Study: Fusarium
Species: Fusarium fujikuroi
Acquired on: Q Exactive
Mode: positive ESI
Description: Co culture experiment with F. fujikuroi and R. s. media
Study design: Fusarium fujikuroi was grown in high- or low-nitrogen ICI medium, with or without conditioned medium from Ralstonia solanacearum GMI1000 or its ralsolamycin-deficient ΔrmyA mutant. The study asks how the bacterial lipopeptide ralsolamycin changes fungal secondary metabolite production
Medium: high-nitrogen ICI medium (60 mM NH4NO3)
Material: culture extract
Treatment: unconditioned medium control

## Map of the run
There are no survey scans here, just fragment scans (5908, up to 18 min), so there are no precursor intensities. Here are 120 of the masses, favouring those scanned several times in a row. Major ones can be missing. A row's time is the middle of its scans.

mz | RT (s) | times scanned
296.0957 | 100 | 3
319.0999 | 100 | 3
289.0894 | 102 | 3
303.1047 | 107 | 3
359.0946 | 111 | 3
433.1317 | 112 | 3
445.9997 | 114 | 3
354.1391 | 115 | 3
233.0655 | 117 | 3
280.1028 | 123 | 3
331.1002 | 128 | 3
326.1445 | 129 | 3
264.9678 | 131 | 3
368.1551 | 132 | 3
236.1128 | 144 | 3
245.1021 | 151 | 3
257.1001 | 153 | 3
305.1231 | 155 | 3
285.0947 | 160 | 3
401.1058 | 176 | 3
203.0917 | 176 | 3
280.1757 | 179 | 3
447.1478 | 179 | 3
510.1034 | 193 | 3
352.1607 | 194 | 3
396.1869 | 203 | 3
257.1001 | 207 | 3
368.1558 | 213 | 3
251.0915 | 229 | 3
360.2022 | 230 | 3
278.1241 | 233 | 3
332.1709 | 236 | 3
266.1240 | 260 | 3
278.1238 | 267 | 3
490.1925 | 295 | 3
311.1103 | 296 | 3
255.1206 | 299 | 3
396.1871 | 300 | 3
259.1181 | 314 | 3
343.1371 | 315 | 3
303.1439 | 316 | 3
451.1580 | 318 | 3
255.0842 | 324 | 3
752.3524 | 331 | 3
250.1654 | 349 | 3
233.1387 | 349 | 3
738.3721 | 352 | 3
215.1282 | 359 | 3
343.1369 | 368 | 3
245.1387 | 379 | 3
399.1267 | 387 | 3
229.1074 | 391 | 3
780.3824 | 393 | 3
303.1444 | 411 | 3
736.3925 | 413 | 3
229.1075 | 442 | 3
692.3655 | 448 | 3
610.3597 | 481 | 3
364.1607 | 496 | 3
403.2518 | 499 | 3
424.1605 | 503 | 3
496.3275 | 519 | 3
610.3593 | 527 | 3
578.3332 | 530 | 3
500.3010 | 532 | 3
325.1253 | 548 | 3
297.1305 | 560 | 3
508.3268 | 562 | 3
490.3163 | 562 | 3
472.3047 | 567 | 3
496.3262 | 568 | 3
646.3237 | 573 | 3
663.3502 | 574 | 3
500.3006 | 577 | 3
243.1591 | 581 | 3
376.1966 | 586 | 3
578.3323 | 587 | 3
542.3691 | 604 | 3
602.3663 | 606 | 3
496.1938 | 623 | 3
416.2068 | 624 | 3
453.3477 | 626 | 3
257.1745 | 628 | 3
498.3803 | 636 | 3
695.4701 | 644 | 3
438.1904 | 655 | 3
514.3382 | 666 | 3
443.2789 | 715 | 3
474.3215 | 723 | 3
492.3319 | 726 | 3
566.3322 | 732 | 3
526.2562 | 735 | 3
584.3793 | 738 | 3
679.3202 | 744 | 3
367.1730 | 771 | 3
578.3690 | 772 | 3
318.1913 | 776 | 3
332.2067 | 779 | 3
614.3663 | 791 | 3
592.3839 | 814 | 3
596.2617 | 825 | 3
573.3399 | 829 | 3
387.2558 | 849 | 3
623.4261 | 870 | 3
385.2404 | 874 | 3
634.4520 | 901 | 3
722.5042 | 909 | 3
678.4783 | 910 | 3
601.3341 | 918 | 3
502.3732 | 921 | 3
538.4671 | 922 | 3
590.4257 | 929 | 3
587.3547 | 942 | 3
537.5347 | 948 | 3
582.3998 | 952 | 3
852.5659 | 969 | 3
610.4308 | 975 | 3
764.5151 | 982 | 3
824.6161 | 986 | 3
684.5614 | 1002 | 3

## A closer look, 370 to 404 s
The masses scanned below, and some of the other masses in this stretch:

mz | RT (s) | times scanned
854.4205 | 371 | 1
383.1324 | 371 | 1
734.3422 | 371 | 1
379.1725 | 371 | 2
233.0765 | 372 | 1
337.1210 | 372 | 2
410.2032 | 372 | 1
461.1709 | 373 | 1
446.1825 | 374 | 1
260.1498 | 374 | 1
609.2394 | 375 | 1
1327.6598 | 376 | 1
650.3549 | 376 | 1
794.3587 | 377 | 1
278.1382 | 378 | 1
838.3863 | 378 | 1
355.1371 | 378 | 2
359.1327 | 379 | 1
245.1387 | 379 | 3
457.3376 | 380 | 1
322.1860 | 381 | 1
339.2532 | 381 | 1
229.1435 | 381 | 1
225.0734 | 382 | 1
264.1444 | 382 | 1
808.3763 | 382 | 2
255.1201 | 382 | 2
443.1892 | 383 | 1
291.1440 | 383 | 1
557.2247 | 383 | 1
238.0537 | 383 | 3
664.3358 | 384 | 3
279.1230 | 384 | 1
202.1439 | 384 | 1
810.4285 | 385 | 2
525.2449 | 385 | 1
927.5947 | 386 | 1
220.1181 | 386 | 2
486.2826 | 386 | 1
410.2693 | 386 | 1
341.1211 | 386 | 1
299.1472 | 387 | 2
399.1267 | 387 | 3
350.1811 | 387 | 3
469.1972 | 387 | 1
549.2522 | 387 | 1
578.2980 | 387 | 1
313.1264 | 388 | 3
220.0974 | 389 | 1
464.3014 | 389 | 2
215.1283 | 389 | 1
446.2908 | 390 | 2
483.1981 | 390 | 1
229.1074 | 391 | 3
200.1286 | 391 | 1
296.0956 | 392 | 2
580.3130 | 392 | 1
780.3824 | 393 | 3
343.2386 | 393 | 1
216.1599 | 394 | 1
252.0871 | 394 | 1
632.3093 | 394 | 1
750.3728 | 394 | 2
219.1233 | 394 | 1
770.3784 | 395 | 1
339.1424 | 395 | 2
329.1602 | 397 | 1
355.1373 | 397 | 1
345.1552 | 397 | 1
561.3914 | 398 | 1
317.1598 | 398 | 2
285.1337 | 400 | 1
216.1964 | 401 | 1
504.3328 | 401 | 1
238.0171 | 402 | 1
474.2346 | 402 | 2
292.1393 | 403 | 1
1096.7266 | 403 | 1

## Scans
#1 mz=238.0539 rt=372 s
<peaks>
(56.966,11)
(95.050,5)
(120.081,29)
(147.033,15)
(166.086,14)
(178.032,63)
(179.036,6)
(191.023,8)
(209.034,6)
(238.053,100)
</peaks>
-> Neutral losses: C2H4O2 to 178.032. Fragments with one fitting formula: 120.081 C8H10N+, 95.050 C6H7O+. Possible markers: 120.081 (phenylalanine immonium). Candidate ion formulas, none certain: C11H12NO3S+ 0.48.

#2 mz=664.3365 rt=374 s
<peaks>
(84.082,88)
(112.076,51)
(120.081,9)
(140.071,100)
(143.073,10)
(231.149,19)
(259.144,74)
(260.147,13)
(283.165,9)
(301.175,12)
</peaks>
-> Fragments with one fitting formula: 120.081 C8H10N+, 84.082 C5H10N+. Possible markers: 84.082 (lysine or pipecolate immonium).

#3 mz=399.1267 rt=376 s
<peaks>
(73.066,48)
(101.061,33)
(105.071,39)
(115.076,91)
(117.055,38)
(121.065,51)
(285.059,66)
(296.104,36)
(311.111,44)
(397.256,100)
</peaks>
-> Fragments with one fitting formula: 121.065 C8H9O+, 117.055 C5H9O3+, 115.076 C6H11O2+, 105.071 C8H9+, 101.061 C5H9O2+, 73.066 C4H9O+.

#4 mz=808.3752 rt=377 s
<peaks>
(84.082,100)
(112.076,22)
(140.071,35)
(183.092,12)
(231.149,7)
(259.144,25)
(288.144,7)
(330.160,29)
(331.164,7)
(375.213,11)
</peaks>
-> Fragments with one fitting formula: 112.076 C6H10NO+, 84.082 C5H10N+. Possible markers: 84.082 (lysine or pipecolate immonium).

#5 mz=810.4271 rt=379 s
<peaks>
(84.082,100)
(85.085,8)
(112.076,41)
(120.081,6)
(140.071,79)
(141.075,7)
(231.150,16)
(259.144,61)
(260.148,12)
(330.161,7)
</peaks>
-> Fragments with one fitting formula: 120.081 C8H10N+, 112.076 C6H10NO+, 84.082 C5H10N+. Possible markers: 84.082 (lysine or pipecolate immonium).

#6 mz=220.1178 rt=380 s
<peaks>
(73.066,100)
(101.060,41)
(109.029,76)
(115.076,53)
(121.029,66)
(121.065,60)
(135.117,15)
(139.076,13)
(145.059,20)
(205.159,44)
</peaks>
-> Fragments with one fitting formula: 135.117 C10H15+, 101.060 C5H9O2+, 73.066 C4H9O+.

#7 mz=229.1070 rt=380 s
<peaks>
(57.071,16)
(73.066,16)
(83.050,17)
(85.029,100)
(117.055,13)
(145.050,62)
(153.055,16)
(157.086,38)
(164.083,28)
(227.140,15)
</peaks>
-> Neutral losses: C6H10O4 to 83.050. Fragments with one fitting formula: 117.055 C5H9O3+, 85.029 C4H5O2+, 83.050 C5H7O+, 73.066 C4H9O+, 57.071 C4H9+.

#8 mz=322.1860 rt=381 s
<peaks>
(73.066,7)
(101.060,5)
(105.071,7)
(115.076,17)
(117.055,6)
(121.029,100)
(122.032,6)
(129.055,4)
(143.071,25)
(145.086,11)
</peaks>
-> Ion C14H28NO7+, likely [M+NH4]+ of C14H24O7; structure open. (p = 0.72).
Assigned peaks: 73.066 C4H9O+ | 101.060 C5H9O2+ | 105.071 C8H9+ | 115.076 C6H11O2+ | 117.055 C5H9O3+ | 121.029 C7H5O2+ | 145.086 C7H13O3+

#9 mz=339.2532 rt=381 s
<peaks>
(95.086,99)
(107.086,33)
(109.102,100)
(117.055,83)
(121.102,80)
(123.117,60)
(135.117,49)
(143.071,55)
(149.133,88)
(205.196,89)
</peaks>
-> Ion C20H35O4+, likely [M+H]+ of C20H34O4; structure open. (p = 0.98).
Assigned peaks: 95.086 C7H11+ | 107.086 C8H11+ | 109.102 C8H13+ | 117.055 C5H9O3+ | 121.102 C9H13+ | 123.117 C9H15+ | 135.117 C10H15+ | 149.133 C11H17+ | 205.196 C15H25+

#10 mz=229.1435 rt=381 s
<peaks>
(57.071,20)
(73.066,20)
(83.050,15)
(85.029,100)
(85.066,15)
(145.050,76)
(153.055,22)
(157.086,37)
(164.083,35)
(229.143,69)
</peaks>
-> Ion C12H21O4+, likely [M+H]+ of C12H20O4; structure open. (p = 0.94).
Assigned peaks: 57.071 C4H9+ | 73.066 C4H9O+ | 83.050 C5H7O+ | 85.029 C4H5O2+ | 85.066 C5H9O+ | 145.050 C6H9O4+ | 157.086 C8H13O3+ | 164.083 C10H12O2+•

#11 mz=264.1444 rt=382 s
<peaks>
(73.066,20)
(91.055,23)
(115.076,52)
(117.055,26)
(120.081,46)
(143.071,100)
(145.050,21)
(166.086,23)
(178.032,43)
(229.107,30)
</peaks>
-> The ion is C11H22NO6+. (p = 0.91).
Assigned peaks: 73.066 C4H9O+ | 91.055 C7H7+ | 115.076 C6H11O2+ | 117.055 C5H9O3+ | 145.050 C6H9O4+ | 166.086 C9H12NO2+ | 229.107 C11H17O5+

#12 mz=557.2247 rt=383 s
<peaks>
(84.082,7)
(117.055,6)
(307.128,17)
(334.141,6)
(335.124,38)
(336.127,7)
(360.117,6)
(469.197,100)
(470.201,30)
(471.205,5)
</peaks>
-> Fragments with one fitting formula: 117.055 C5H9O3+, 84.082 C5H10N+. Candidate ion formulas, none certain: C28H37N4O4S2+ 0.16.

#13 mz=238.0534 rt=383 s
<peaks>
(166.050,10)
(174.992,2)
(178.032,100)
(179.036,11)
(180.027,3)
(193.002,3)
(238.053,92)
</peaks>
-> Level 4: C11H11NO3S | [M+H]+.
Assigned peaks: 166.050 C8H8NO3+ | 178.032 C9H8NOS+ | 238.053 C11H12NO3S+ (precursor)

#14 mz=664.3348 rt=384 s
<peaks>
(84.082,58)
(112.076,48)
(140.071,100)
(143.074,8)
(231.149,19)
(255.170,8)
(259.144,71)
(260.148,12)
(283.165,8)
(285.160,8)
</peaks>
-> Fragments with one fitting formula: 112.076 C6H10NO+, 84.082 C5H10N+. Possible markers: 84.082 (lysine or pipecolate immonium).

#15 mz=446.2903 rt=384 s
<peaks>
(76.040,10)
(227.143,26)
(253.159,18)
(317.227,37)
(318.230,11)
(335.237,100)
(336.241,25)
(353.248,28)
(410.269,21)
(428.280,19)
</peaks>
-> The ion is C26H40NO5+. (p = 0.99). Class: Steroids and steroid derivatives.
Assigned peaks: 76.040 C2H6NO2+ | 227.143 C16H19O+ | 253.159 C18H21O+ | 317.227 C24H29+ | 335.237 C24H31O+ | 353.248 C24H33O2+ | 410.269 C26H36NO3+ | 428.280 C26H38NO4+

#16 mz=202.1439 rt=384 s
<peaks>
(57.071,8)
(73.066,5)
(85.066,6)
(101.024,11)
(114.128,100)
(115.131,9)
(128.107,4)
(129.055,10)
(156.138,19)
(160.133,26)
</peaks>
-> [M+H]+ of C10H19NO3, probably N-Acetylaminooctanoic acid, CCCCCCC(NC(C)=O)C(=O)O. (p = 0.71). Class: Carboxylic acids and derivatives.
Structure candidates for C10H19NO3 [M+H]+, most likely first: N-Acetylaminooctanoic acid, CCCCCCC(NC(C)=O)C(=O)O: 0.71 | none of these: 0.29
Assigned peaks: 57.071 C4H9+ (*CCCC) | 73.066 C4H9O+ | 85.066 C5H9O+ | 101.024 C4H5O3+ | 114.128 C7H16N+ | 129.055 C6H9O3+ | 156.138 C9H18NO+ | 160.133 C8H18NO2+

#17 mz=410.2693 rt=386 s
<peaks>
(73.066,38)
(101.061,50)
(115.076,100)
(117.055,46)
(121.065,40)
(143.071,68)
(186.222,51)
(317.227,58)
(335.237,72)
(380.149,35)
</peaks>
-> Best ion formula, uncertain: C26H36NO3+. Another ion of the same compound would help confirm this. (p = 0.80).
Assigned peaks: 73.066 C4H9O+ | 101.061 C5H9O2+ | 115.076 C6H11O2+ | 117.055 C5H9O3+ | 121.065 C8H9O+ | 186.222 C12H28N+ | 317.227 C24H29+ | 335.237 C24H31O+

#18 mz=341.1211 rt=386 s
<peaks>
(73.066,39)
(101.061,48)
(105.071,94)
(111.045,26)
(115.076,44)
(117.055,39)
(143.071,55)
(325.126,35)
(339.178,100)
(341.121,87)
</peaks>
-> Fragments with one fitting formula: 117.055 C5H9O3+, 115.076 C6H11O2+, 111.045 C6H7O2+, 105.071 C8H9+, 101.061 C5H9O2+, 73.066 C4H9O+.

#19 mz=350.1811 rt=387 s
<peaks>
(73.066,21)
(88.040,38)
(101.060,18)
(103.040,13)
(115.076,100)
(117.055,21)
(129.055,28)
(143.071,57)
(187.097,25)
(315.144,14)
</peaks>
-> Best ion formula, uncertain: C15H28NO8+. (p = 0.75).
Assigned peaks: 73.066 C4H9O+ | 101.060 C5H9O2+ | 103.040 C4H7O3+ | 115.076 C6H11O2+ | 117.055 C5H9O3+ | 129.055 C6H9O3+ | 187.097 C9H15O4+ | 315.144 C15H23O7+

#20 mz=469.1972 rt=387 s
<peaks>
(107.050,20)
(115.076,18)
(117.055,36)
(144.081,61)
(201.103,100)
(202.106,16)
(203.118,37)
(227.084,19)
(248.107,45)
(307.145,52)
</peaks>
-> Ion C25H29N2O7+, likely [M+H]+ of C25H28N2O7; structure open. (p = 0.74).
Assigned peaks: 107.050 C7H7O+ | 115.076 C6H11O2+ | 117.055 C5H9O3+ | 144.081 C10H10N+ | 201.103 C12H13N2O+ | 203.118 C12H15N2O+ | 227.084 C13H11N2O2+ | 248.107 C17H14NO+ | 307.145 C19H19N2O2+

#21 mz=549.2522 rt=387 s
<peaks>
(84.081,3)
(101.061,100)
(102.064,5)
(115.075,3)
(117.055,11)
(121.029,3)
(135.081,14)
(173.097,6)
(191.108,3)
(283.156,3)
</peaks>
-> Fragments with one fitting formula: 135.081 C9H11O+, 117.055 C5H9O3+, 101.061 C5H9O2+. Candidate ion formulas, none certain: C20H41N2O15+ 0.13.

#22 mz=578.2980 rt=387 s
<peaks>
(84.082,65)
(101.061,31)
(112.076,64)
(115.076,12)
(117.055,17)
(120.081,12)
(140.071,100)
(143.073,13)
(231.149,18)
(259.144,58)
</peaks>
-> Fragments with one fitting formula: 120.081 C8H10N+, 117.055 C5H9O3+, 112.076 C6H10NO+, 101.061 C5H9O2+, 84.082 C5H10N+. Possible markers: 84.082 (lysine or pipecolate immonium).

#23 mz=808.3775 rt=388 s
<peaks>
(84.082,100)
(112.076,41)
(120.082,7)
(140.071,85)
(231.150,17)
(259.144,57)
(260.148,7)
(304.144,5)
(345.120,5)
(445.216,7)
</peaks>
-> Fragments with one fitting formula: 120.082 C8H10N+, 112.076 C6H10NO+, 84.082 C5H10N+. Possible markers: 84.082 (lysine or pipecolate immonium).

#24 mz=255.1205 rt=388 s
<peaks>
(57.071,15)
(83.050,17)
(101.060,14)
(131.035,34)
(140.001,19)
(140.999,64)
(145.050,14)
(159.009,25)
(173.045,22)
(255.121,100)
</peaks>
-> Fragments with one fitting formula: 101.060 C5H9O2+, 83.050 C5H7O+.

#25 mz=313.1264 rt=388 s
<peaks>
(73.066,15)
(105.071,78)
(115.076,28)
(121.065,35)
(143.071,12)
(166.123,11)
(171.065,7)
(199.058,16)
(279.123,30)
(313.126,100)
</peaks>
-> Fragments with one fitting formula: 121.065 C8H9O+, 115.076 C6H11O2+, 105.071 C8H9+, 73.066 C4H9O+.

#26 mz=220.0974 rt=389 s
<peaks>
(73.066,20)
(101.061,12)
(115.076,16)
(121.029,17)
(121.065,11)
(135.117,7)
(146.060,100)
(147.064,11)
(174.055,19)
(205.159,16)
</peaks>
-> Best ion formula, uncertain: C12H14NO3+. (p = 0.75).
Assigned peaks: 73.066 C4H9O+ | 101.061 C5H9O2+ | 115.076 C6H11O2+ | 121.029 C7H5O2+ | 121.065 C8H9O+ | 146.060 C9H8NO+ | 174.055 C10H8NO2+

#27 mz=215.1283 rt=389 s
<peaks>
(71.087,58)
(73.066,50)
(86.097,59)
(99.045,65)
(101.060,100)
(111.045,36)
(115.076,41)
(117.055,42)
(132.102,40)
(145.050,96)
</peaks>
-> Fragments with one fitting formula: 117.055 C5H9O3+, 111.045 C6H7O2+, 101.060 C5H9O2+, 99.045 C5H7O2+, 86.097 C5H12N+, 73.066 C4H9O+, 71.087 C5H11+. Possible markers: 86.097 (leucine or isoleucine immonium).

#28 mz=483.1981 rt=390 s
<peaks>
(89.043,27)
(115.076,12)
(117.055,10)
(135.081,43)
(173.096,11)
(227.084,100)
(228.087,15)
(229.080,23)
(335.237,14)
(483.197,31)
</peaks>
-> Fragments with one fitting formula: 117.055 C5H9O3+, 115.076 C6H11O2+.

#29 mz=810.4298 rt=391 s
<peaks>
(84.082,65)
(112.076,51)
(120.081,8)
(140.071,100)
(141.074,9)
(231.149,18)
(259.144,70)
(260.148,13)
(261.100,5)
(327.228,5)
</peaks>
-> Fragments with one fitting formula: 120.081 C8H10N+, 112.076 C6H10NO+, 84.082 C5H10N+. Possible markers: 84.082 (lysine or pipecolate immonium).

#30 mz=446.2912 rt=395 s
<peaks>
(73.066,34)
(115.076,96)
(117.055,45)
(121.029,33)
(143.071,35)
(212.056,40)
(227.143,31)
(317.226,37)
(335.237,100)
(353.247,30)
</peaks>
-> Best ion formula, uncertain: C26H40NO5+. Another ion of the same compound would help confirm this. (p = 0.54).
Assigned peaks: 73.066 C4H9O+ | 115.076 C6H11O2+ | 117.055 C5H9O3+ | 121.029 C7H5O2+ | 212.056 C9H10NO5+ | 227.143 C16H19O+ | 317.226 C24H29+ | 335.237 C24H31O+ | 353.247 C24H33O2+

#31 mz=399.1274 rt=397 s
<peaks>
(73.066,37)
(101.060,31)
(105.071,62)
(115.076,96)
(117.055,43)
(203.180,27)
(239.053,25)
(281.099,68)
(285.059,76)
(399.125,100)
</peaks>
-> Fragments with one fitting formula: 117.055 C5H9O3+, 115.076 C6H11O2+, 105.071 C8H9+, 101.060 C5H9O2+, 73.066 C4H9O+.

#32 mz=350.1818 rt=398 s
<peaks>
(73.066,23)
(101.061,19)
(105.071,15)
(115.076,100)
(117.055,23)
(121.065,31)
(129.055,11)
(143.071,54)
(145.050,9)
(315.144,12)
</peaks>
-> Ion C15H28NO8+, likely [M+NH4]+ of C15H24O8; structure open. (p = 0.84).
Assigned peaks: 73.066 C4H9O+ | 101.061 C5H9O2+ | 105.071 C8H9+ | 115.076 C6H11O2+ | 117.055 C5H9O3+ | 121.065 C8H9O+ | 129.055 C6H9O3+ | 145.050 C6H9O4+ | 315.144 C15H23O7+

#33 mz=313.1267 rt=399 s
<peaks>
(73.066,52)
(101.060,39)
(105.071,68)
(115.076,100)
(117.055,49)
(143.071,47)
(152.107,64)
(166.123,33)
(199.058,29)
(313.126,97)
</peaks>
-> Fragments with one fitting formula: 117.055 C5H9O3+, 115.076 C6H11O2+, 105.071 C8H9+, 101.060 C5H9O2+, 73.066 C4H9O+.

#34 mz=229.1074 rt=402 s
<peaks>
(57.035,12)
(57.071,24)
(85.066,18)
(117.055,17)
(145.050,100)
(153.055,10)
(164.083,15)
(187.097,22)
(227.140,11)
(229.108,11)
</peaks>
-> Neutral losses: C2H2O to 187.097. Candidate ion formulas, none certain: C11H17O5+ 0.61. Top candidate: [M+H]+ of C11H16O5. Under C11H17O5+: fragment formulas: 187.097 C9H15O4+, 153.055 C8H9O3+, 145.050 C6H9O4+, 117.055 C5H9O3+, 85.066 C5H9O+, 57.071 C4H9+, 57.035 C3H5O+.

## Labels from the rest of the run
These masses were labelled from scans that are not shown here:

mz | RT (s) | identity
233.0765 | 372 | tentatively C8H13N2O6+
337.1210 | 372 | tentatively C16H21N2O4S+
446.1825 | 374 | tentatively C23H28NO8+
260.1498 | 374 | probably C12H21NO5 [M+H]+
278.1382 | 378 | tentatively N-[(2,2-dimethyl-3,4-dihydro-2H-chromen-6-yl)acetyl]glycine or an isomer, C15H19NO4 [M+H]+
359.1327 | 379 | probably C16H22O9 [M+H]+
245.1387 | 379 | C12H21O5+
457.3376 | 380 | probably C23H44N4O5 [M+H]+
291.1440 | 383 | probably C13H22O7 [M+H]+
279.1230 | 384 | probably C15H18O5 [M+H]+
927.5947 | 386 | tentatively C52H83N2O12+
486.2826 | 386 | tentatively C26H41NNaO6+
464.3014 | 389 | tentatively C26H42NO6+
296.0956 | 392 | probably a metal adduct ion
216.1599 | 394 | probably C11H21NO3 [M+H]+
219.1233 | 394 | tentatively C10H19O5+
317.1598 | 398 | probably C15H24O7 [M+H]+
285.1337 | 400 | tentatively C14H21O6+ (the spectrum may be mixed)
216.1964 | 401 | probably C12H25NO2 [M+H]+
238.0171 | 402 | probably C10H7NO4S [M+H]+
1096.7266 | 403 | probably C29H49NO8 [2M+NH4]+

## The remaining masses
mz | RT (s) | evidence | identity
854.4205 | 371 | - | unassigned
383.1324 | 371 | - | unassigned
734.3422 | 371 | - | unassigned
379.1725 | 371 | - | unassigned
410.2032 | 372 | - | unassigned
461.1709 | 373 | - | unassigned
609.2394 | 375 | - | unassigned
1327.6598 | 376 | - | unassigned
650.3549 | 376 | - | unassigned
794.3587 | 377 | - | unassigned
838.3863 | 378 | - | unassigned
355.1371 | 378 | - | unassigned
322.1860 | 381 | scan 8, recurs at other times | probably C14H24O7 [M+NH4]+ (perhaps background, or a peak's tail)
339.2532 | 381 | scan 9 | probably C20H34O4 [M+H]+
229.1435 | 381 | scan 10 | probably C12H20O4 [M+H]+
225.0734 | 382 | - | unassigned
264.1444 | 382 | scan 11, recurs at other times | C11H22NO6+ (perhaps background, or a peak's tail)
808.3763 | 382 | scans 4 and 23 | unassigned
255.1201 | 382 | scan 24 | unassigned
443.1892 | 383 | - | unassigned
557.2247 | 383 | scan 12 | unassigned
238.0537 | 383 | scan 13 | probably C11H11NO3S [M+H]+
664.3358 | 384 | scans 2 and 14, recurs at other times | unassigned (perhaps background, or a peak's tail)
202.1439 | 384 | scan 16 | likely N-Acetylaminooctanoic acid, C10H19NO3 [M+H]+
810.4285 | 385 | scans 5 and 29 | unassigned
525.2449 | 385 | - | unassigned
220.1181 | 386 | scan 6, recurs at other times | unassigned (perhaps background, or a peak's tail)
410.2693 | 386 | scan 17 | tentatively C26H36NO3+
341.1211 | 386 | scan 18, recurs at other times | unassigned (perhaps background, or a peak's tail)
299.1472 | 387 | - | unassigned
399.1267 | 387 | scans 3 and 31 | unassigned
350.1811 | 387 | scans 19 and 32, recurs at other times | probably C15H24O8 [M+NH4]+ (perhaps background, or a peak's tail)
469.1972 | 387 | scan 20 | probably C25H28N2O7 [M+H]+
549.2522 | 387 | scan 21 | unassigned
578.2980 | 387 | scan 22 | unassigned
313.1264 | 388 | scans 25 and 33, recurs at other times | unassigned (perhaps background, or a peak's tail)
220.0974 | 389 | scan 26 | tentatively C12H14NO3+
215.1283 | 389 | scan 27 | unassigned
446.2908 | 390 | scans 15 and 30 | C26H40NO5+
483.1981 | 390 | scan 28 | unassigned
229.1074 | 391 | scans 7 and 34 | unassigned
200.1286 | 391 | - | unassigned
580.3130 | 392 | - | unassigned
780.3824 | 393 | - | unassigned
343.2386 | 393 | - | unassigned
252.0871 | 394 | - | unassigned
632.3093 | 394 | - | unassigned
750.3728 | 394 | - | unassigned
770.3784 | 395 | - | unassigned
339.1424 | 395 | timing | probably [M+Na]+ of the molecule that gives 317.1598 (C15H24O7)
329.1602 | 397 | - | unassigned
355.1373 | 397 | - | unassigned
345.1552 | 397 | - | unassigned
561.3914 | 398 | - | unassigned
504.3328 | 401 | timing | probably [M+H-2H2O]+ of the molecule that gives 1096.7266 (C29H49NO8)
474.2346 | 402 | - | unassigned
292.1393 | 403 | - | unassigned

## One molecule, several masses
- At 398 s, 2 masses probably come from one molecule, C15H24O7: 317.1598 [M+H]+ and 339.1424 [M+Na]+.
- At 403 s, 2 masses probably come from one molecule, C29H49NO8: 1096.7266 [2M+NH4]+ and 504.3328 [M+H-2H2O]+.